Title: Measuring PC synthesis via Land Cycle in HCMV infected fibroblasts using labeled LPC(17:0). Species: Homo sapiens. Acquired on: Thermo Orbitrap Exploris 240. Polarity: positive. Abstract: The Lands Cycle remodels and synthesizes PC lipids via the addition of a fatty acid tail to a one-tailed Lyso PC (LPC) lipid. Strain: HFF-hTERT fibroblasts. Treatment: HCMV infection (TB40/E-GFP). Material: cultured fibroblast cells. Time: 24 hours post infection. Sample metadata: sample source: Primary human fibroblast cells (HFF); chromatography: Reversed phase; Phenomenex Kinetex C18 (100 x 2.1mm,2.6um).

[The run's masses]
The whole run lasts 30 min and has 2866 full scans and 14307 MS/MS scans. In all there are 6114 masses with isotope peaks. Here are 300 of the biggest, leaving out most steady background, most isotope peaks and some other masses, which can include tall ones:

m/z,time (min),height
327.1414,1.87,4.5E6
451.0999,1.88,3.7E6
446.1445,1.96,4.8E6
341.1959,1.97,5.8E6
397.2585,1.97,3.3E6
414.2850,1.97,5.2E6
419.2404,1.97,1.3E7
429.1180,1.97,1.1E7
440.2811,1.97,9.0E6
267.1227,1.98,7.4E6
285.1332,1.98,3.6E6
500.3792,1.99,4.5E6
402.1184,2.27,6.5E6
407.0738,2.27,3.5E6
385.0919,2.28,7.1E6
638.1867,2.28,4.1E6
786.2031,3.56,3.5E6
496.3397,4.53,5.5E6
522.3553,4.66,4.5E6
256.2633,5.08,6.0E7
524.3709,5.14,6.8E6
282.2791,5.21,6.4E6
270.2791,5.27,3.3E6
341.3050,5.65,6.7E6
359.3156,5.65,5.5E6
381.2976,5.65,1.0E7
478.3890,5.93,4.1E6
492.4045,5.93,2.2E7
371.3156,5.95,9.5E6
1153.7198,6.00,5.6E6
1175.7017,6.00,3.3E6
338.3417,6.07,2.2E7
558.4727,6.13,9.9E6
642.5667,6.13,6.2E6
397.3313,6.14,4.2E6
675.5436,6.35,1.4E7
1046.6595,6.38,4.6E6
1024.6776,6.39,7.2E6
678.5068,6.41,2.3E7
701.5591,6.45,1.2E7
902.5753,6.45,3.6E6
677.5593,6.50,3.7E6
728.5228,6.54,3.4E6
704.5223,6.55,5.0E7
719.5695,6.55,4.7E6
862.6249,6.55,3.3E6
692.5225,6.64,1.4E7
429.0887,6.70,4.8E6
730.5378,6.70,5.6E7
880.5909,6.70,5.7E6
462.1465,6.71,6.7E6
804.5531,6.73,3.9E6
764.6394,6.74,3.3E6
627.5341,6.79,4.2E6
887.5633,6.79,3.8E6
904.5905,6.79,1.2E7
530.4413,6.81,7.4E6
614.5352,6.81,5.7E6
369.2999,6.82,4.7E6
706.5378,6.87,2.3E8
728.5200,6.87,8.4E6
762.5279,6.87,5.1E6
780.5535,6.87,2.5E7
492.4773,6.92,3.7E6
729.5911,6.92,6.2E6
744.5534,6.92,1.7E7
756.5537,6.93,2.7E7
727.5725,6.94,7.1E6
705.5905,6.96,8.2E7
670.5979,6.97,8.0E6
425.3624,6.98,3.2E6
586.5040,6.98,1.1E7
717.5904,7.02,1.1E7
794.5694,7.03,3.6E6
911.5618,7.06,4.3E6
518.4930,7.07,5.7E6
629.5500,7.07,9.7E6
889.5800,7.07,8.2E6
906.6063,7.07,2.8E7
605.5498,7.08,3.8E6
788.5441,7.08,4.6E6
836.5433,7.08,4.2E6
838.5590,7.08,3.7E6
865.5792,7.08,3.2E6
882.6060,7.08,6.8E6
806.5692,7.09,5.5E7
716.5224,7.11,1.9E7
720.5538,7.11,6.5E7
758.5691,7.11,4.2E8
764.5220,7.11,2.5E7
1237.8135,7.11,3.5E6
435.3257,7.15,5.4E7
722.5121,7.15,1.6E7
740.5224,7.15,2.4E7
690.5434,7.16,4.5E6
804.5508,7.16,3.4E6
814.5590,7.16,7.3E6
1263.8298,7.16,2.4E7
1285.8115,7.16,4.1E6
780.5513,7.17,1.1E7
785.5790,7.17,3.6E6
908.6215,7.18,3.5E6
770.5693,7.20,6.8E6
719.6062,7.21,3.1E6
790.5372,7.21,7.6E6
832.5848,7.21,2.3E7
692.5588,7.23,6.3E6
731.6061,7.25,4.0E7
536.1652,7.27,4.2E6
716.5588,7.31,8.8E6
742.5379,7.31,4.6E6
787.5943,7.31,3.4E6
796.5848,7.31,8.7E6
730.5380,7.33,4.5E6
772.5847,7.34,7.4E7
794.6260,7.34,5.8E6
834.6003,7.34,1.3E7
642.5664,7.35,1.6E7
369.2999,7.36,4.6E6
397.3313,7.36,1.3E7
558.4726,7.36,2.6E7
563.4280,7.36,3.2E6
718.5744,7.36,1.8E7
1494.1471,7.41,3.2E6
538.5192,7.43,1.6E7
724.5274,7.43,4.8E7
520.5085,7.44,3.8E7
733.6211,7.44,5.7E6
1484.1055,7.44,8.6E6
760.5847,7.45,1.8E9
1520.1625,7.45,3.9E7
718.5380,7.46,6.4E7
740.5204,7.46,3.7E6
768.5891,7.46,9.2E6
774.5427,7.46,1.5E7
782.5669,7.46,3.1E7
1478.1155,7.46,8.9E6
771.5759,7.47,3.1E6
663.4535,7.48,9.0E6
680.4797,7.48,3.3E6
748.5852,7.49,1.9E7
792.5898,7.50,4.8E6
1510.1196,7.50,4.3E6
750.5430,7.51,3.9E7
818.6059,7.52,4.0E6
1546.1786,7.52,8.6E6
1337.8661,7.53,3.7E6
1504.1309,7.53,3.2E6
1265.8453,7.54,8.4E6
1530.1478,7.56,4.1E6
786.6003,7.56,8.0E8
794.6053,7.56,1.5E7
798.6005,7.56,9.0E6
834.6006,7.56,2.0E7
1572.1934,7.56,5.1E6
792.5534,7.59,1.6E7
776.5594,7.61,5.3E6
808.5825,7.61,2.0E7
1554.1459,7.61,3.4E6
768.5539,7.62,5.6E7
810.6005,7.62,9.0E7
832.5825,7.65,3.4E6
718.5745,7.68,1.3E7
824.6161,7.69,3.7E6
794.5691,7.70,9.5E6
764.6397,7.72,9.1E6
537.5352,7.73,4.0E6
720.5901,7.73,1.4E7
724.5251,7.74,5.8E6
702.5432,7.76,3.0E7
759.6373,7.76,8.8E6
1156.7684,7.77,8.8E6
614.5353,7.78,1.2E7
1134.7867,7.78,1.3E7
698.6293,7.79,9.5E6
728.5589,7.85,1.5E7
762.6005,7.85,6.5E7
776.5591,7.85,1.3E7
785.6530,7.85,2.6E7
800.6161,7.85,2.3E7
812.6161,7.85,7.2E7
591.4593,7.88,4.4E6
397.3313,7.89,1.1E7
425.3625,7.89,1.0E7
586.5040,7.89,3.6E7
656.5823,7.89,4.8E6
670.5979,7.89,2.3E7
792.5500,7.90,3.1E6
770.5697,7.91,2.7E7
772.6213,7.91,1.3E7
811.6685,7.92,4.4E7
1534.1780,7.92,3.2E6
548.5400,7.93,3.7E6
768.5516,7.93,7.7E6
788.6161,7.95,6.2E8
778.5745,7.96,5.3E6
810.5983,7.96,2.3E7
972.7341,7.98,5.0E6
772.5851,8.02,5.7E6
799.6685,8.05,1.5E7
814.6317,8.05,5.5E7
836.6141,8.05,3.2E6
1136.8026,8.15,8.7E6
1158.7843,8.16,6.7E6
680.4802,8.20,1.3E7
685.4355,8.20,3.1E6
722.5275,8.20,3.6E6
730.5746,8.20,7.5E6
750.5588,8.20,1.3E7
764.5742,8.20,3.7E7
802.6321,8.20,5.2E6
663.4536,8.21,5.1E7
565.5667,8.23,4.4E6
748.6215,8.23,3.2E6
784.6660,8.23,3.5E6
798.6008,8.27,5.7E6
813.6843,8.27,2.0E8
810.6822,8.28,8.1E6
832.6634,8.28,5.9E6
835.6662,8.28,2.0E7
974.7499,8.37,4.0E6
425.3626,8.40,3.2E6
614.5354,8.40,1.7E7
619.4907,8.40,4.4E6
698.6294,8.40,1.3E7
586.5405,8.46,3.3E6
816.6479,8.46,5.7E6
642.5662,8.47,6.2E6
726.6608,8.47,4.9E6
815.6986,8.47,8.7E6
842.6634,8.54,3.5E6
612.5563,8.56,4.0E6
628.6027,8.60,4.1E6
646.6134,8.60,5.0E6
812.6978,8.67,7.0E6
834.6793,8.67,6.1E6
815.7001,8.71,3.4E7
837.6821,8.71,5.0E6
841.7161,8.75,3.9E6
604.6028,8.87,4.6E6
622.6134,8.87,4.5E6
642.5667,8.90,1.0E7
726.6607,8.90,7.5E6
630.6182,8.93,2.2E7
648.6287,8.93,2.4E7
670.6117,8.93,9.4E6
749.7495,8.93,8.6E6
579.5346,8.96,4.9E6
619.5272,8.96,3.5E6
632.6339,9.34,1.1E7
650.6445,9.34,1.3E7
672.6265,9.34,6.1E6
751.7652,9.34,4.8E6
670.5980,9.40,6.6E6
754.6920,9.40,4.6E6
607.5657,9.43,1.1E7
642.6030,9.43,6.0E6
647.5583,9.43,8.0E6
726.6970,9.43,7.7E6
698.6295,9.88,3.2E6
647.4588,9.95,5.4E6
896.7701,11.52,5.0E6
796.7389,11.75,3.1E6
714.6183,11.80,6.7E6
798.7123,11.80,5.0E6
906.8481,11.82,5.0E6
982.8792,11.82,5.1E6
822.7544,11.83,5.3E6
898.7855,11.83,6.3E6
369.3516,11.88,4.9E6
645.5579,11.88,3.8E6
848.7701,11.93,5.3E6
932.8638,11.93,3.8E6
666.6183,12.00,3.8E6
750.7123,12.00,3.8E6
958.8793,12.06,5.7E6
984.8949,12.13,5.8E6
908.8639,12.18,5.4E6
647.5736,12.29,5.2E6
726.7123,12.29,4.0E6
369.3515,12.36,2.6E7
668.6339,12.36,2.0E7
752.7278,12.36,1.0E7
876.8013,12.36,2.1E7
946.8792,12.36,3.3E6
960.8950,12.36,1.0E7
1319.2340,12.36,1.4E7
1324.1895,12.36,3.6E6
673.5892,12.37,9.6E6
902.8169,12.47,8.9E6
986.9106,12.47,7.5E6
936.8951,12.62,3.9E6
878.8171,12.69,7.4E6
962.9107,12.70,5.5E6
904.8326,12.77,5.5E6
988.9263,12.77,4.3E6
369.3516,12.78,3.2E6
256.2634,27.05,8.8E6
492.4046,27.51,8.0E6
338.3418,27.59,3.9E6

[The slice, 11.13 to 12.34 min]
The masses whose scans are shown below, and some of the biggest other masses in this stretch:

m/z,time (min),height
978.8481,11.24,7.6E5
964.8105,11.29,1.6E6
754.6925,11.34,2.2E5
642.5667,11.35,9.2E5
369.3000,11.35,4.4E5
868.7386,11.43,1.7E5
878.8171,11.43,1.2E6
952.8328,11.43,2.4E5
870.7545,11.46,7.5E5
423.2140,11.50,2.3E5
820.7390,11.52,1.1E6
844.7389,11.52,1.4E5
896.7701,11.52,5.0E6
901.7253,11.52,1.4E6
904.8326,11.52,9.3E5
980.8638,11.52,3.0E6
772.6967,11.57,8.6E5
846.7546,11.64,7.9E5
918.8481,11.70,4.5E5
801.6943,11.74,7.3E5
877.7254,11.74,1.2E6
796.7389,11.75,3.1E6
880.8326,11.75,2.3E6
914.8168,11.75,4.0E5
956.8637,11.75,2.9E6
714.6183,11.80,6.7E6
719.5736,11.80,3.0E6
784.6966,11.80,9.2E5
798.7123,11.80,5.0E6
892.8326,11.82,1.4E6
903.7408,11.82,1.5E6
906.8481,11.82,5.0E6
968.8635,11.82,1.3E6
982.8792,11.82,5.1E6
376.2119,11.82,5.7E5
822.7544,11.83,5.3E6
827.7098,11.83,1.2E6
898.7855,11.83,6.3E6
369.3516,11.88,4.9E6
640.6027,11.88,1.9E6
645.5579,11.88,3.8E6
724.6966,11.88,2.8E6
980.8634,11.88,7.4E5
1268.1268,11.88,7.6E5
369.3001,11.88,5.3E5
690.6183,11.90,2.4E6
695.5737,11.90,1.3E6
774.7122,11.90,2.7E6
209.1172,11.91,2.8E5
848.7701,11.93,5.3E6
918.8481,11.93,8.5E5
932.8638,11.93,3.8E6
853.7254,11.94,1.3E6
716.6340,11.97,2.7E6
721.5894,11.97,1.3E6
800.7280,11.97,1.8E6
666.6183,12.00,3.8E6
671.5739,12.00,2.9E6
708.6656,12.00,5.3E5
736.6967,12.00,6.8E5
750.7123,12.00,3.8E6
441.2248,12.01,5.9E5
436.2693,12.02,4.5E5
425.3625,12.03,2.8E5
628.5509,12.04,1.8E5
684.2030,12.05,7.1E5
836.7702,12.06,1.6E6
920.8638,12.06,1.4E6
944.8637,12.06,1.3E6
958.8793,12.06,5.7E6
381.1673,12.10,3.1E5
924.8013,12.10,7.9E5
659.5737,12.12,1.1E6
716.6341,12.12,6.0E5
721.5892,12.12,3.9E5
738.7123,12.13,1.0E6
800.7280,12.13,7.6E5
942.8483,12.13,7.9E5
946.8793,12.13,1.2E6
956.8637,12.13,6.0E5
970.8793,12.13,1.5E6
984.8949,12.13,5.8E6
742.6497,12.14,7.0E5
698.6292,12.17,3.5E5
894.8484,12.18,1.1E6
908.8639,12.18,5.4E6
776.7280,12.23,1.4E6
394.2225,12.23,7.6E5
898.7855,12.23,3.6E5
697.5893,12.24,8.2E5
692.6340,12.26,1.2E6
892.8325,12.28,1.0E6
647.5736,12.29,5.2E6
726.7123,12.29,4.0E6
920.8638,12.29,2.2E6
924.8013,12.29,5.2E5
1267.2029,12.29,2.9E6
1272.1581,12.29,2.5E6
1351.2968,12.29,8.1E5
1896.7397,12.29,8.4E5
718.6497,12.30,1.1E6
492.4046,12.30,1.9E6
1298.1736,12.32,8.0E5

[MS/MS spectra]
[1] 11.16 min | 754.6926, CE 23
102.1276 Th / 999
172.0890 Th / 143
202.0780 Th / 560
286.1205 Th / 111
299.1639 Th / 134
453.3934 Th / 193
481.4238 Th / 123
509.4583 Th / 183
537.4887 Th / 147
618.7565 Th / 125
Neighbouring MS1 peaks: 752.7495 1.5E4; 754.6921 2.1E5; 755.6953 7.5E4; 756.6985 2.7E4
The ion is C46H92NO6+.
Annotated peaks:
537.4887 = C34H65O4+
481.4238 = C30H57O4+
453.3934 = C28H53O4+
172.0890 = C12H12O+•

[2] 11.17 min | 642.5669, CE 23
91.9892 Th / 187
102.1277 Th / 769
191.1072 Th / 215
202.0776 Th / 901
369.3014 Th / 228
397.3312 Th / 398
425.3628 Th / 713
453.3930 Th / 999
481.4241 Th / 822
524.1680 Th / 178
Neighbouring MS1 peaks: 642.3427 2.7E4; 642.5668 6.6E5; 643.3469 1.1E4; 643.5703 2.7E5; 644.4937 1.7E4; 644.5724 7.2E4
The ion is C38H76NO6+. Class: Glycerolipids.
Annotated peaks:
481.4241 = C30H57O4+
453.3930 = C28H53O4+
425.3628 = C26H49O4+
397.3312 = C24H45O4+
191.1072 = C12H15O2+

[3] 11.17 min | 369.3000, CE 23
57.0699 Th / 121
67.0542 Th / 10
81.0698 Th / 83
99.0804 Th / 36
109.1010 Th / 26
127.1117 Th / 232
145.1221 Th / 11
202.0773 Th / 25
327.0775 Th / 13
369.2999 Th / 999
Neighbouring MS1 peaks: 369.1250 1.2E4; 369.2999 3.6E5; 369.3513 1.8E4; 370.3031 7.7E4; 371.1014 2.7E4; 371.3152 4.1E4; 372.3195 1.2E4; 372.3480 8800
The ion is C22H41O4+.
Annotated peaks:
369.2999 = precursor
145.1221 = C8H17O2+
127.1117 = C8H15O+
109.1010 = C8H13+
99.0804 = C6H11O+
81.0698 = C6H9+
67.0542 = C5H7+
57.0699 = C4H9+

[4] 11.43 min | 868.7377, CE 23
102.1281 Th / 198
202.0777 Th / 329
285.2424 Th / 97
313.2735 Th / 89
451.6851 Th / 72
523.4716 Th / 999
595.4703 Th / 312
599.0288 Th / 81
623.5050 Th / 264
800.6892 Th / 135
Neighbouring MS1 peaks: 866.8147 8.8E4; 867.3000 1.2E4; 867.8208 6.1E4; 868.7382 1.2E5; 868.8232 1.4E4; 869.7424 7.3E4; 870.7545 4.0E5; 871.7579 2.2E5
The ion is C55H98NO6+. Class: Glycerolipids.
Annotated peaks:
623.5050 = C41H67O4+
595.4703 = C39H63O4+
523.4716 = C33H63O4+
313.2735 = C19H37O3+
285.2424 = C17H33O3+

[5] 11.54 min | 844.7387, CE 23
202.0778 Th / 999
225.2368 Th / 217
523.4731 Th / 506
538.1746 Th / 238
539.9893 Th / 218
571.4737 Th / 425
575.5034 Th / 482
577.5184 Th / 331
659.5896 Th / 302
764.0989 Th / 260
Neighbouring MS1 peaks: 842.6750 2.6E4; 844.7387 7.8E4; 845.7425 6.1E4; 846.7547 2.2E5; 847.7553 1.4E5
C53H98NO6+; most likely C53H94O6 as [M+NH4]+. No structure assigned. Class: Glycerolipids.
Annotated peaks:
577.5184 = C37H69O4+
575.5034 = C37H67O4+
523.4731 = C33H63O4+

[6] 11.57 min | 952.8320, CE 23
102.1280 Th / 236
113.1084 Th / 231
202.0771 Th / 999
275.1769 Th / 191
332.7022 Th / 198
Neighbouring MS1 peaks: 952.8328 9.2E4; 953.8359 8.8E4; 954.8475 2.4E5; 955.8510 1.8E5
The ion is C61H110NO6+. Class: Glycerolipids.

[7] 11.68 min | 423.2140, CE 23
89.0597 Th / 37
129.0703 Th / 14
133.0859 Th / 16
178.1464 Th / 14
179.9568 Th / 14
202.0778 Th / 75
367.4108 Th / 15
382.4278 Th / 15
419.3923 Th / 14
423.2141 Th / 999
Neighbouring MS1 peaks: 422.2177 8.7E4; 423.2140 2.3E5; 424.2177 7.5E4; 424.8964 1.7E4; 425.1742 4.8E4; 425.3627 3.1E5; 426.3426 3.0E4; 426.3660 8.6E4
No confident formula. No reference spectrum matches.

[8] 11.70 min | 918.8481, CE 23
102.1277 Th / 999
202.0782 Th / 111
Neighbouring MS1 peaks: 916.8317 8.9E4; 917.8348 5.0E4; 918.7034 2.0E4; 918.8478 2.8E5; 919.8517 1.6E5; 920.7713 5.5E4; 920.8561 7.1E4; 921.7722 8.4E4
The ion is C58H112NO6+. Class: Glycerolipids.

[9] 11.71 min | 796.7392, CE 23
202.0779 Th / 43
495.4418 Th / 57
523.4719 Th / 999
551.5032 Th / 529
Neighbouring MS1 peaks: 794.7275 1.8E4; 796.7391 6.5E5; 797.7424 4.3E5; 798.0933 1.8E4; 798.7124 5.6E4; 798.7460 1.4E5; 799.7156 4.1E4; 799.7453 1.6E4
[M+NH4]+ of TG 46:0, C49H94O6 (rule-based lipid annotation).
Annotated peaks:
551.5032 = C35H67O4+
523.4719 = C33H63O4+
495.4418 = C31H59O4+

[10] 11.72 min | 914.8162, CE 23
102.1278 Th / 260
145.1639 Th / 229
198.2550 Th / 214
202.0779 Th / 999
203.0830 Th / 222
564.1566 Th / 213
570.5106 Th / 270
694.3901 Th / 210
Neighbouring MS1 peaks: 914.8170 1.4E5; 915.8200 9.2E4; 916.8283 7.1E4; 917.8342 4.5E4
The ion is C58H108NO6+.
Annotated peaks:
570.5106 = C34H68NO5+

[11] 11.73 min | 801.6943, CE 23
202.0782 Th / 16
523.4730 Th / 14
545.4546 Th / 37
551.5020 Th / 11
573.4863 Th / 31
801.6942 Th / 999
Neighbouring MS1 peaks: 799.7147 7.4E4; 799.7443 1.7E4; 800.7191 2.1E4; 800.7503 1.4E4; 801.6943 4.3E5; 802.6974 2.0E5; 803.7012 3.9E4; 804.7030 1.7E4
Comes out with scan 9, and the two masses fit one molecule, C49H94O6, as [M+NH4]+ there and [M+Na]+ here. That would make the ion C49H94NaO6+.
Annotated peaks:
801.6942 = precursor
573.4863 = C35H66NaO4+
545.4546 = C33H62NaO4+
523.4730 = C33H63O4+

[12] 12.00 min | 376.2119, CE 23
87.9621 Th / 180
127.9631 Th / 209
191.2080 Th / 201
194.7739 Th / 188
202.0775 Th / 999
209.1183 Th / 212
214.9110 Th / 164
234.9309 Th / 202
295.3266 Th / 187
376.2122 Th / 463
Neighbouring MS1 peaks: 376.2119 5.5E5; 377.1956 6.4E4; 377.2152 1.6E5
Best ion formula, uncertain: C21H30NO5+.

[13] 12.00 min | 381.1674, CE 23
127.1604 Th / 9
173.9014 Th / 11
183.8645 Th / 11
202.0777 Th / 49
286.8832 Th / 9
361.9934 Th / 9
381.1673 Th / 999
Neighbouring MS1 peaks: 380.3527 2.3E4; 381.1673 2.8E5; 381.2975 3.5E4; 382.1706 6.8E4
Best ion formula, uncertain: C21H26NaO5+. Another ion of the same compound would help confirm this.

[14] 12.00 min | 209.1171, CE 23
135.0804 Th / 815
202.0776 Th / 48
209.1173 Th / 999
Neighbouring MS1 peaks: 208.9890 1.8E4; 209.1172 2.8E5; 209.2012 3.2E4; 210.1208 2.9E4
C12H17O3+; most likely C12H16O3 as [M+H]+. No structure assigned.
Annotated peaks:
209.1173 = precursor
135.0804 = C9H11O+

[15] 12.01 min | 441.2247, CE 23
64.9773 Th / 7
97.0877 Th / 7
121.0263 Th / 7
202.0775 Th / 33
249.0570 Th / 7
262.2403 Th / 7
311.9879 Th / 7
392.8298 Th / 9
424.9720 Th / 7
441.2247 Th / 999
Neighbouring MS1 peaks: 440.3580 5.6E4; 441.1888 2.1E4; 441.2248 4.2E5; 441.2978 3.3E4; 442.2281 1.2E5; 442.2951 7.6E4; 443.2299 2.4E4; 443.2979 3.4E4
Best ion formula, uncertain: C24H34NaO6+. Another ion of the same compound would help confirm this.

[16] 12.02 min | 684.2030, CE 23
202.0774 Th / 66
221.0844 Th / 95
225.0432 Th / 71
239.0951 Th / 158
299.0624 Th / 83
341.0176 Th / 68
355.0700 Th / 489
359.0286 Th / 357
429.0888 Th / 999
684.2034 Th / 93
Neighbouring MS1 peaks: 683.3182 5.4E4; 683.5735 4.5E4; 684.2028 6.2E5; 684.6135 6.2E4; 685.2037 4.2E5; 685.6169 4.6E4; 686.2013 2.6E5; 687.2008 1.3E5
Reads as siloxane background ion.

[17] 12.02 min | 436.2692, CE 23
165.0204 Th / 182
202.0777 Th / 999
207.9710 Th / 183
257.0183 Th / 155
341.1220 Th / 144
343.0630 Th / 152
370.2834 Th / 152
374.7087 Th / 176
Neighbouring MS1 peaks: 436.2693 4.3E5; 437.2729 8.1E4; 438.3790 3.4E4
Best ion formula, uncertain: C24H38NO6+.
Candidates for C24H34O6 [M+NH4]+, with the chance of each:
COCC(Cc1ccc(OC)c(OC)c1)C(COC)Cc1ccc(OC)c(OC)c1 15%
something else 85%

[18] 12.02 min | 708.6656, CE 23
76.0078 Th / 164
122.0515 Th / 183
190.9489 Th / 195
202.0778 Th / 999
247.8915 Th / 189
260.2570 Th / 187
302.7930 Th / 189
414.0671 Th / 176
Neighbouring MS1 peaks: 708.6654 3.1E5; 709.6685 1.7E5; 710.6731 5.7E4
Best ion formula, uncertain: C48H86NO2+.

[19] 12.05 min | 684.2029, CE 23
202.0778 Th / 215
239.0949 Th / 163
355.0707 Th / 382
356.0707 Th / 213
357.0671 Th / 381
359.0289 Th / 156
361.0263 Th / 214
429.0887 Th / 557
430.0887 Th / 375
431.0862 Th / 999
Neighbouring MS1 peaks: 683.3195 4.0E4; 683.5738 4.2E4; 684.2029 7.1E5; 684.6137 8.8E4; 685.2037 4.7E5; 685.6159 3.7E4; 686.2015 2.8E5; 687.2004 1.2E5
Reads as siloxane background ion. This scan alone may not settle the call.

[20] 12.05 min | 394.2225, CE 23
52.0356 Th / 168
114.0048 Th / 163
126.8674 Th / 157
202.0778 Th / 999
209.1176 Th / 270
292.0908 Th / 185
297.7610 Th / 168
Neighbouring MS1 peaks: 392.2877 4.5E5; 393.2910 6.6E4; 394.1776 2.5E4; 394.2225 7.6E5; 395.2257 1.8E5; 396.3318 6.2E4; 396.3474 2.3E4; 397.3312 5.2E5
Best ion formula, uncertain: C21H32NO6+.
Candidates for C21H28O6 [M+NH4]+, with the chance of each:
Bisphenol A bis(2,3-dihydroxypropyl) ether, CC(C)(c1ccc(OCC(O)CO)cc1)c1ccc(OCC(O)CO)cc1 13%
something else 87%
Annotated peaks:
209.1176 = C12H17O3+

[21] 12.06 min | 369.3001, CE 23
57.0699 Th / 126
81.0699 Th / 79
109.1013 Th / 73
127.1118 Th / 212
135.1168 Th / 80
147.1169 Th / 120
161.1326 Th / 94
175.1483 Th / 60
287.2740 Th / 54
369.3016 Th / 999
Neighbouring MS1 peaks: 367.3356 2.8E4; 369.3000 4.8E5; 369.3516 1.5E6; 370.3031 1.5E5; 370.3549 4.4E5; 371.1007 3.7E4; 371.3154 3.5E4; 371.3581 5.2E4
Best ion formula, uncertain: C22H41O4+. The spectrum may be mixed.
Annotated peaks:
369.3016 = precursor
287.2740 = C21H35+
175.1483 = C13H19+
161.1326 = C12H17+
147.1169 = C11H15+
135.1168 = C10H15+
127.1118 = C8H15O+
109.1013 = C8H13+
81.0699 = C6H9+
57.0699 = C4H9+

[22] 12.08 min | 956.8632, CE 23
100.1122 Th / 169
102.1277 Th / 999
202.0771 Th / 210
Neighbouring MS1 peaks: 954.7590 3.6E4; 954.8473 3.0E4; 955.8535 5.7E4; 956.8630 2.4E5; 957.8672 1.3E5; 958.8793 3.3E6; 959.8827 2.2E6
Best ion formula, uncertain: C61H114NO6+. Class: Glycerolipids.

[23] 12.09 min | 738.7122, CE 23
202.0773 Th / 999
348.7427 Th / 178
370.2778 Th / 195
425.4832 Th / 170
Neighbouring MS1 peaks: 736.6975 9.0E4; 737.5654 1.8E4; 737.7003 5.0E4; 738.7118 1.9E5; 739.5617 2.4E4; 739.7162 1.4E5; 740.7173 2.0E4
Best ion formula, uncertain: C50H92NO2+.

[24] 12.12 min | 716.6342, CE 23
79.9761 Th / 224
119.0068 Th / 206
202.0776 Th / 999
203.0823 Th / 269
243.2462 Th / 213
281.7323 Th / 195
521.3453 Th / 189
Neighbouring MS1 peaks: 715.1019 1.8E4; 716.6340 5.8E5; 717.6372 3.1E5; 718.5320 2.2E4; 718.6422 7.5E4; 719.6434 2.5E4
Best ion formula, uncertain: C49H82NO2+. Much of the strong signal is not assigned to this ion.

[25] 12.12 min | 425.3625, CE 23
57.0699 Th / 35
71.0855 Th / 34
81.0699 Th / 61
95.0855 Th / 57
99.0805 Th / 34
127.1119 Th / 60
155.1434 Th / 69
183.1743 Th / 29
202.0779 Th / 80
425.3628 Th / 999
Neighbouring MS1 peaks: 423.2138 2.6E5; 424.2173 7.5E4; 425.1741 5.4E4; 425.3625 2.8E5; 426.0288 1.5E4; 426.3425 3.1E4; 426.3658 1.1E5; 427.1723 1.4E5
The ion is C26H49O4+. May be an in-source fragment.
Annotated peaks:
425.3628 = precursor
183.1743 = C12H23O+
155.1434 = C10H19O+
127.1119 = C8H15O+
99.0805 = C6H11O+
95.0855 = C7H11+
81.0699 = C6H9+
71.0855 = C5H11+
57.0699 = C4H9+

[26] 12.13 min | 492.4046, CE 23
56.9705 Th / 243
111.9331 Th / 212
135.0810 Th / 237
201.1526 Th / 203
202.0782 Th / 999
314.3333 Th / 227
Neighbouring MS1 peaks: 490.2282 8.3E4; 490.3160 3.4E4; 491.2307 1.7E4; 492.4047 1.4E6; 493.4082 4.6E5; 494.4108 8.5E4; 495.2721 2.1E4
Best ion formula, uncertain: C30H54NO4+.

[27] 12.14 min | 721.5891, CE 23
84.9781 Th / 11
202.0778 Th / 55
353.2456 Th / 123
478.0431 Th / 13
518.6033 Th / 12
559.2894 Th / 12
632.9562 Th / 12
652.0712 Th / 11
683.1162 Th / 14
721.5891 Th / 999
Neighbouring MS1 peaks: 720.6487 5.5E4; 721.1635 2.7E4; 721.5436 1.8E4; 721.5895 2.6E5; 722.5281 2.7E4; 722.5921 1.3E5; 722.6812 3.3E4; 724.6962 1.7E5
A weak lead: CE 22:5, C49H78O2, [M+Na]+. This scan alone may not settle the call.
Annotated peaks:
721.5891 = precursor
353.2456 = C22H34NaO2+

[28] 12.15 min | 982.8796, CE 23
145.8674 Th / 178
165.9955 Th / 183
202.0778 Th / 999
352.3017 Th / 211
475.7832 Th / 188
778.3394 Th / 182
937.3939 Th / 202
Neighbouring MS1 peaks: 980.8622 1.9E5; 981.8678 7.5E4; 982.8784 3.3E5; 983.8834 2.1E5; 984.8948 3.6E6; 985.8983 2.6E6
C63H116NO6+; most likely C63H112O6 as [M+NH4]+. No structure assigned.

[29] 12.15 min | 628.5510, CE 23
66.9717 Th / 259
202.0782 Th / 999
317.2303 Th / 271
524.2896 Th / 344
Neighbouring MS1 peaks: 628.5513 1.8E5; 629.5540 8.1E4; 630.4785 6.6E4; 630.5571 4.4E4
Best ion formula, uncertain: C37H74NO6+.

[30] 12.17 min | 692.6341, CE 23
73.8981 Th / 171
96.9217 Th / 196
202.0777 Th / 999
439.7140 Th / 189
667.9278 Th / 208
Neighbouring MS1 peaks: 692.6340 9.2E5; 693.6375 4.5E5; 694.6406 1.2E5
Best ion formula, uncertain: C47H82NO2+. This scan alone may not settle the call.

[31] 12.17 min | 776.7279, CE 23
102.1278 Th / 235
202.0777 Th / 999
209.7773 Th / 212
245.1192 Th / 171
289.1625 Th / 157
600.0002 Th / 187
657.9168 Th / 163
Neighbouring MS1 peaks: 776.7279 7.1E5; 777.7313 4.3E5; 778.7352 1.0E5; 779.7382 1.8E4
Best ion formula, uncertain: C53H94NO2+.

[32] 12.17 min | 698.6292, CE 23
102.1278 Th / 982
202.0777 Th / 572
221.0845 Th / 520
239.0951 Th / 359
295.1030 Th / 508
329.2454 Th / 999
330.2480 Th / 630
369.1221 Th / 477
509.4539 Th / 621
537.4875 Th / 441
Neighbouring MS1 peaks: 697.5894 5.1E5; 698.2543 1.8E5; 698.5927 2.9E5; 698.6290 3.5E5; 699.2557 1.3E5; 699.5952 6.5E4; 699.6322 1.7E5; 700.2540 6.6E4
Best ion formula, uncertain: C42H84NO6+. The spectrum may be mixed.

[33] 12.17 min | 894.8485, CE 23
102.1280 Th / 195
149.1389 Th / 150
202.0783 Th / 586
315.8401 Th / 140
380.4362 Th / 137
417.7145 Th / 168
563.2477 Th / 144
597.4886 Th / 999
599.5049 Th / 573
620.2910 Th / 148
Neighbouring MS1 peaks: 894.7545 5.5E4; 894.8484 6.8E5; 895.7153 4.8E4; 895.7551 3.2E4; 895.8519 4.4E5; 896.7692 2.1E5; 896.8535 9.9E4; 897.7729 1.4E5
Best ion formula, uncertain: C56H112NO6+.

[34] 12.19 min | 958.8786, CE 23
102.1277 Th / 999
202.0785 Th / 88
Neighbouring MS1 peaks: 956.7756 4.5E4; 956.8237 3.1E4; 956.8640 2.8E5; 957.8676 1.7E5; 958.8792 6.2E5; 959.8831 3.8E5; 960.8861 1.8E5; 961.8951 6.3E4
Best ion formula, uncertain: C61H116NO6+.
Annotated peaks:
102.1277 = C6H16N+

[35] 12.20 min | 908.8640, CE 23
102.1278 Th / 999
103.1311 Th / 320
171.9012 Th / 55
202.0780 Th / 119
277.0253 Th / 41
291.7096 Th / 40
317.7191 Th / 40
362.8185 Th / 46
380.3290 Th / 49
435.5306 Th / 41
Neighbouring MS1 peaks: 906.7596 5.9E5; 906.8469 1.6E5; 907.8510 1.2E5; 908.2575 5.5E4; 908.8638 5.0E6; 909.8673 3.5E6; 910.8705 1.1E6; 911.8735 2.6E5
The ion is C57H114NO6+. Class: Glycerolipids.

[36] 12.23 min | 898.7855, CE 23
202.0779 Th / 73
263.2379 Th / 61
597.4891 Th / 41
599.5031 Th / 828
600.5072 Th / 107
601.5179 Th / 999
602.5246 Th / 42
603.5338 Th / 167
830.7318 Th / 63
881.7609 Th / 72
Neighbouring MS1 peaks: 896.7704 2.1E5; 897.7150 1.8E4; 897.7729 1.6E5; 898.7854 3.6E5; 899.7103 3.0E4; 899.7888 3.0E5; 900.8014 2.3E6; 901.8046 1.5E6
triacylglycerol; TG 54:5; C57H100O6; [M+NH4]+. Only the total of carbons and double bonds is known.
Annotated peaks:
881.7609 = C57H101O6+
603.5338 = C39H71O4+
601.5179 = C39H69O4+
599.5031 = C39H67O4+
597.4891 = C39H65O4+

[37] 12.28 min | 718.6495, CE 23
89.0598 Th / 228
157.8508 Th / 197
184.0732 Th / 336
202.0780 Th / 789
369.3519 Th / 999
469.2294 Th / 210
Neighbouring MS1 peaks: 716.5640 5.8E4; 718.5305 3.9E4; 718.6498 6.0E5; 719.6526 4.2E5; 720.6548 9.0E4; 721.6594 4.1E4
[M+NH4]+ of CE 22:4, C49H80O2 (rule-based lipid annotation).
Annotated peaks:
369.3519 = C27H45+

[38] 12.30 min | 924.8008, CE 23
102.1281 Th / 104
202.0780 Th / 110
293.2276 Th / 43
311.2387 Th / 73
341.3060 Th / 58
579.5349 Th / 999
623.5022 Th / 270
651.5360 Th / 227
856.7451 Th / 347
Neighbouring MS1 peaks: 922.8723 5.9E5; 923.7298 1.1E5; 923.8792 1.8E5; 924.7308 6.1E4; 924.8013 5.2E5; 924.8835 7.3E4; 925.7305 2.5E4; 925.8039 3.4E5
The ion is C59H106NO6+. Class: Glycerolipids.
Annotated peaks:
651.5360 = C43H71O4+
623.5022 = C41H67O4+
579.5349 = C37H71O4+

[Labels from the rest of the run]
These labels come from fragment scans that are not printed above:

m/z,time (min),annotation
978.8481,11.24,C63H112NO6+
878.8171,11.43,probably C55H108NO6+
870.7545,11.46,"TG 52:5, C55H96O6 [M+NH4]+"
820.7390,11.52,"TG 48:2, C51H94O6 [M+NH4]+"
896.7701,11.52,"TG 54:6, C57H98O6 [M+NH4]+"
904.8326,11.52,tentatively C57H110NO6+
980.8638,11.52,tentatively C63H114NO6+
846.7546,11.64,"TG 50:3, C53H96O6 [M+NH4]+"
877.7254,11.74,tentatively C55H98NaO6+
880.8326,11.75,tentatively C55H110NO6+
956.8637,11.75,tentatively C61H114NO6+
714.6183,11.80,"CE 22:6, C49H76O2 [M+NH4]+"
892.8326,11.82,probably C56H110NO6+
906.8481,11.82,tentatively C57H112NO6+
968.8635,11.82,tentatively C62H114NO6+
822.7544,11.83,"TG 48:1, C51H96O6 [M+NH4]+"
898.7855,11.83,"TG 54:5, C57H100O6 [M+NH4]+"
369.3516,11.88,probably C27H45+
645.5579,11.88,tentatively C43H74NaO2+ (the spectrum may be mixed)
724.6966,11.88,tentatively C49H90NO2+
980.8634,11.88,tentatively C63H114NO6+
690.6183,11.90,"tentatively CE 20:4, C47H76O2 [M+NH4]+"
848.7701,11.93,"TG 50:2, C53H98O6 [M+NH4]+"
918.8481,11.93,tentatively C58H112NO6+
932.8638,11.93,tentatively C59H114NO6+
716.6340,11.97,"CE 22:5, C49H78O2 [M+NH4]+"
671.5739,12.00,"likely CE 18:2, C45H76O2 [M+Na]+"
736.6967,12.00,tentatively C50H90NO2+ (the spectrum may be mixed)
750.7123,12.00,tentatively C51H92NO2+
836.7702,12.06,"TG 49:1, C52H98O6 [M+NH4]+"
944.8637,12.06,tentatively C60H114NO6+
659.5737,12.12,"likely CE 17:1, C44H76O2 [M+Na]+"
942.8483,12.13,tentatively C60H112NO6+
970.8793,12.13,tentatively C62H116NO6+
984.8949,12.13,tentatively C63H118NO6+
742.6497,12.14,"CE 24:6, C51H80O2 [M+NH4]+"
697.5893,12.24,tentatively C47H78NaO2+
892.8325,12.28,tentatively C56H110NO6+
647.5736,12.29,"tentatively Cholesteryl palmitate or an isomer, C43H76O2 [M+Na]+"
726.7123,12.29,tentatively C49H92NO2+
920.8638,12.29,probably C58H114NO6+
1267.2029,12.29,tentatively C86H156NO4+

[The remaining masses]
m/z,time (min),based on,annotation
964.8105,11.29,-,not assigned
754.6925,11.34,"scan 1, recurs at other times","C46H92NO6+ (perhaps background, or a peak's tail)"
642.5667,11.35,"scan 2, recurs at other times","C38H76NO6+ (perhaps background, or a peak's tail)"
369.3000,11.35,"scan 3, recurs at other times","C22H41O4+ (perhaps background, or a peak's tail)"
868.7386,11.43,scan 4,C55H98NO6+
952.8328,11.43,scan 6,C61H110NO6+
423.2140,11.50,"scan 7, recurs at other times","not assigned (perhaps background, or a peak's tail)"
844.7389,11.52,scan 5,probably C53H94O6 [M+NH4]+
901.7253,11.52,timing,probably [M+Na]+ of the molecule that gives 896.7701 (TG 54:6)
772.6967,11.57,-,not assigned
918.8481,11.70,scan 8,C58H112NO6+
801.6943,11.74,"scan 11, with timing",probably [M+Na]+ of the molecule that gives 796.7389 (TG 46:0)
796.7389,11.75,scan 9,"TG 46:0, C49H94O6 [M+NH4]+"
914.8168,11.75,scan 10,C58H108NO6+
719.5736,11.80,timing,probably [M+Na]+ of the molecule that gives 714.6183 (CE 22:6)
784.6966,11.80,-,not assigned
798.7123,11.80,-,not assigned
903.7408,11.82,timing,probably [M+Na]+ of the molecule that gives 898.7855 (TG 54:5)
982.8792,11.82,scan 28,probably C63H112O6 [M+NH4]+
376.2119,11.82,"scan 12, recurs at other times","tentatively C21H30NO5+ (perhaps background, or a peak's tail)"
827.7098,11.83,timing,probably [M+Na]+ of the molecule that gives 822.7544 (TG 48:1)
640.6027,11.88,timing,probably [M+NH4]+ of the molecule that gives 645.5579 (tentatively C43H74O2)
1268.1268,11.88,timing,probably [2M+Na]+ of the molecule that gives 645.5579 (tentatively C43H74O2)
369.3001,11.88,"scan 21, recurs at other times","tentatively C22H41O4+ (the spectrum may be mixed) (perhaps background, or a peak's tail)"
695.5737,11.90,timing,probably [M+Na]+ of the molecule that gives 690.6183 (tentatively CE 20:4)
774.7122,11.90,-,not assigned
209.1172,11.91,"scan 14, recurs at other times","probably C12H16O3 [M+H]+ (perhaps background, or a peak's tail)"
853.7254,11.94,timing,probably [M+Na]+ of the molecule that gives 848.7701 (TG 50:2)
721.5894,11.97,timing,probably [M+Na]+ of the molecule that gives 716.6340 (CE 22:5)
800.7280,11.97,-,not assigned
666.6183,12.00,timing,probably [M+NH4]+ of the molecule that gives 671.5739 (likely CE 18:2)
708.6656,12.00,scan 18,tentatively C48H86NO2+
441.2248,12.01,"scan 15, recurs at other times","tentatively C24H34NaO6+ (perhaps background, or a peak's tail)"
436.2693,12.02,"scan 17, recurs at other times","tentatively C24H38NO6+ (perhaps background, or a peak's tail)"
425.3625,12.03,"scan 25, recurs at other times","C26H49O4+ (perhaps background, or a peak's tail)"
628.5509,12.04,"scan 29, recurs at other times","tentatively C37H74NO6+ (perhaps background, or a peak's tail)"
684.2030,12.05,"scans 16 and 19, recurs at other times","probably a siloxane background ion (perhaps background, or a peak's tail)"
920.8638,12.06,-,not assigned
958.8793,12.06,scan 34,tentatively C61H116NO6+
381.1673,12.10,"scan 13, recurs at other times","tentatively C21H26NaO5+ (perhaps background, or a peak's tail)"
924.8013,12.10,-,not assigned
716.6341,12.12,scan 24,tentatively C49H82NO2+ (the spectrum may be mixed)
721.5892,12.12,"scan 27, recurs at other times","tentatively CE 22:5, C49H78O2 [M+Na]+ (perhaps background, or a peak's tail)"
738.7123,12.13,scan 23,tentatively C50H92NO2+
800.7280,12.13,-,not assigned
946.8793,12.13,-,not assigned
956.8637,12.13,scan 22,tentatively C61H114NO6+
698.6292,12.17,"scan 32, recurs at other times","tentatively C42H84NO6+ (the spectrum may be mixed) (perhaps background, or a peak's tail)"
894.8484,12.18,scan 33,tentatively C56H112NO6+
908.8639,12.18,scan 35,C57H114NO6+
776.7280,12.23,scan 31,tentatively C53H94NO2+
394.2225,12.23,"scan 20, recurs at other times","tentatively C21H32NO6+ (perhaps background, or a peak's tail)"
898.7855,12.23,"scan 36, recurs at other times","TG 54:5, C57H100O6 [M+NH4]+ (perhaps background, or a peak's tail)"
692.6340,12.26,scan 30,tentatively C47H82NO2+
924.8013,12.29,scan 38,C59H106NO6+
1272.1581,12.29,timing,probably [2M+Na]+ of the molecule that gives 647.5736 (tentatively Cholesteryl palmitate or an isomer)
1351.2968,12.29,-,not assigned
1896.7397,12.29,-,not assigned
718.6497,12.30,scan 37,"CE 22:4, C49H80O2 [M+NH4]+"
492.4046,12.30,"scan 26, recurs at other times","tentatively C30H54NO4+ (perhaps background, or a peak's tail)"
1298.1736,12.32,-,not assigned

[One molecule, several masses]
- At 11.52 min, 2 masses probably come from one molecule, TG 54:6 (C57H98O6): 896.7701 [M+NH4]+ and 901.7253 [M+Na]+.
- At 11.75 min, 2 masses probably come from one molecule, TG 46:0 (C49H94O6): 796.7389 [M+NH4]+ and 801.6943 [M+Na]+.
- At 11.80 min, 2 masses probably come from one molecule, CE 22:6 (C49H76O2): 714.6183 [M+NH4]+ and 719.5736 [M+Na]+.
- At 11.83 min, 2 masses probably come from one molecule, TG 54:5 (C57H100O6): 898.7855 [M+NH4]+ and 903.7408 [M+Na]+.
- At 11.83 min, 2 masses probably come from one molecule, TG 48:1 (C51H96O6): 822.7544 [M+NH4]+ and 827.7098 [M+Na]+.
- At 11.88 min, 3 masses probably come from one molecule, C43H74O2: 645.5579 [M+Na]+, 640.6027 [M+NH4]+ and 1268.1268 [2M+Na]+.
- At 11.90 min, 2 masses probably come from one molecule, tentatively CE 20:4 (C47H76O2): 690.6183 [M+NH4]+ and 695.5737 [M+Na]+.
- At 11.93 min, 2 masses probably come from one molecule, TG 50:2 (C53H98O6): 848.7701 [M+NH4]+ and 853.7254 [M+Na]+.
- At 11.97 min, 2 masses probably come from one molecule, CE 22:5 (C49H78O2): 716.6340 [M+NH4]+ and 721.5894 [M+Na]+.
- At 12.00 min, 2 masses probably come from one molecule, likely CE 18:2 (C45H76O2): 671.5739 [M+Na]+ and 666.6183 [M+NH4]+.
- At 12.29 min, 2 masses probably come from one molecule, tentatively Cholesteryl palmitate or an isomer (C43H76O2): 647.5736 [M+Na]+ and 1272.1581 [2M+Na]+.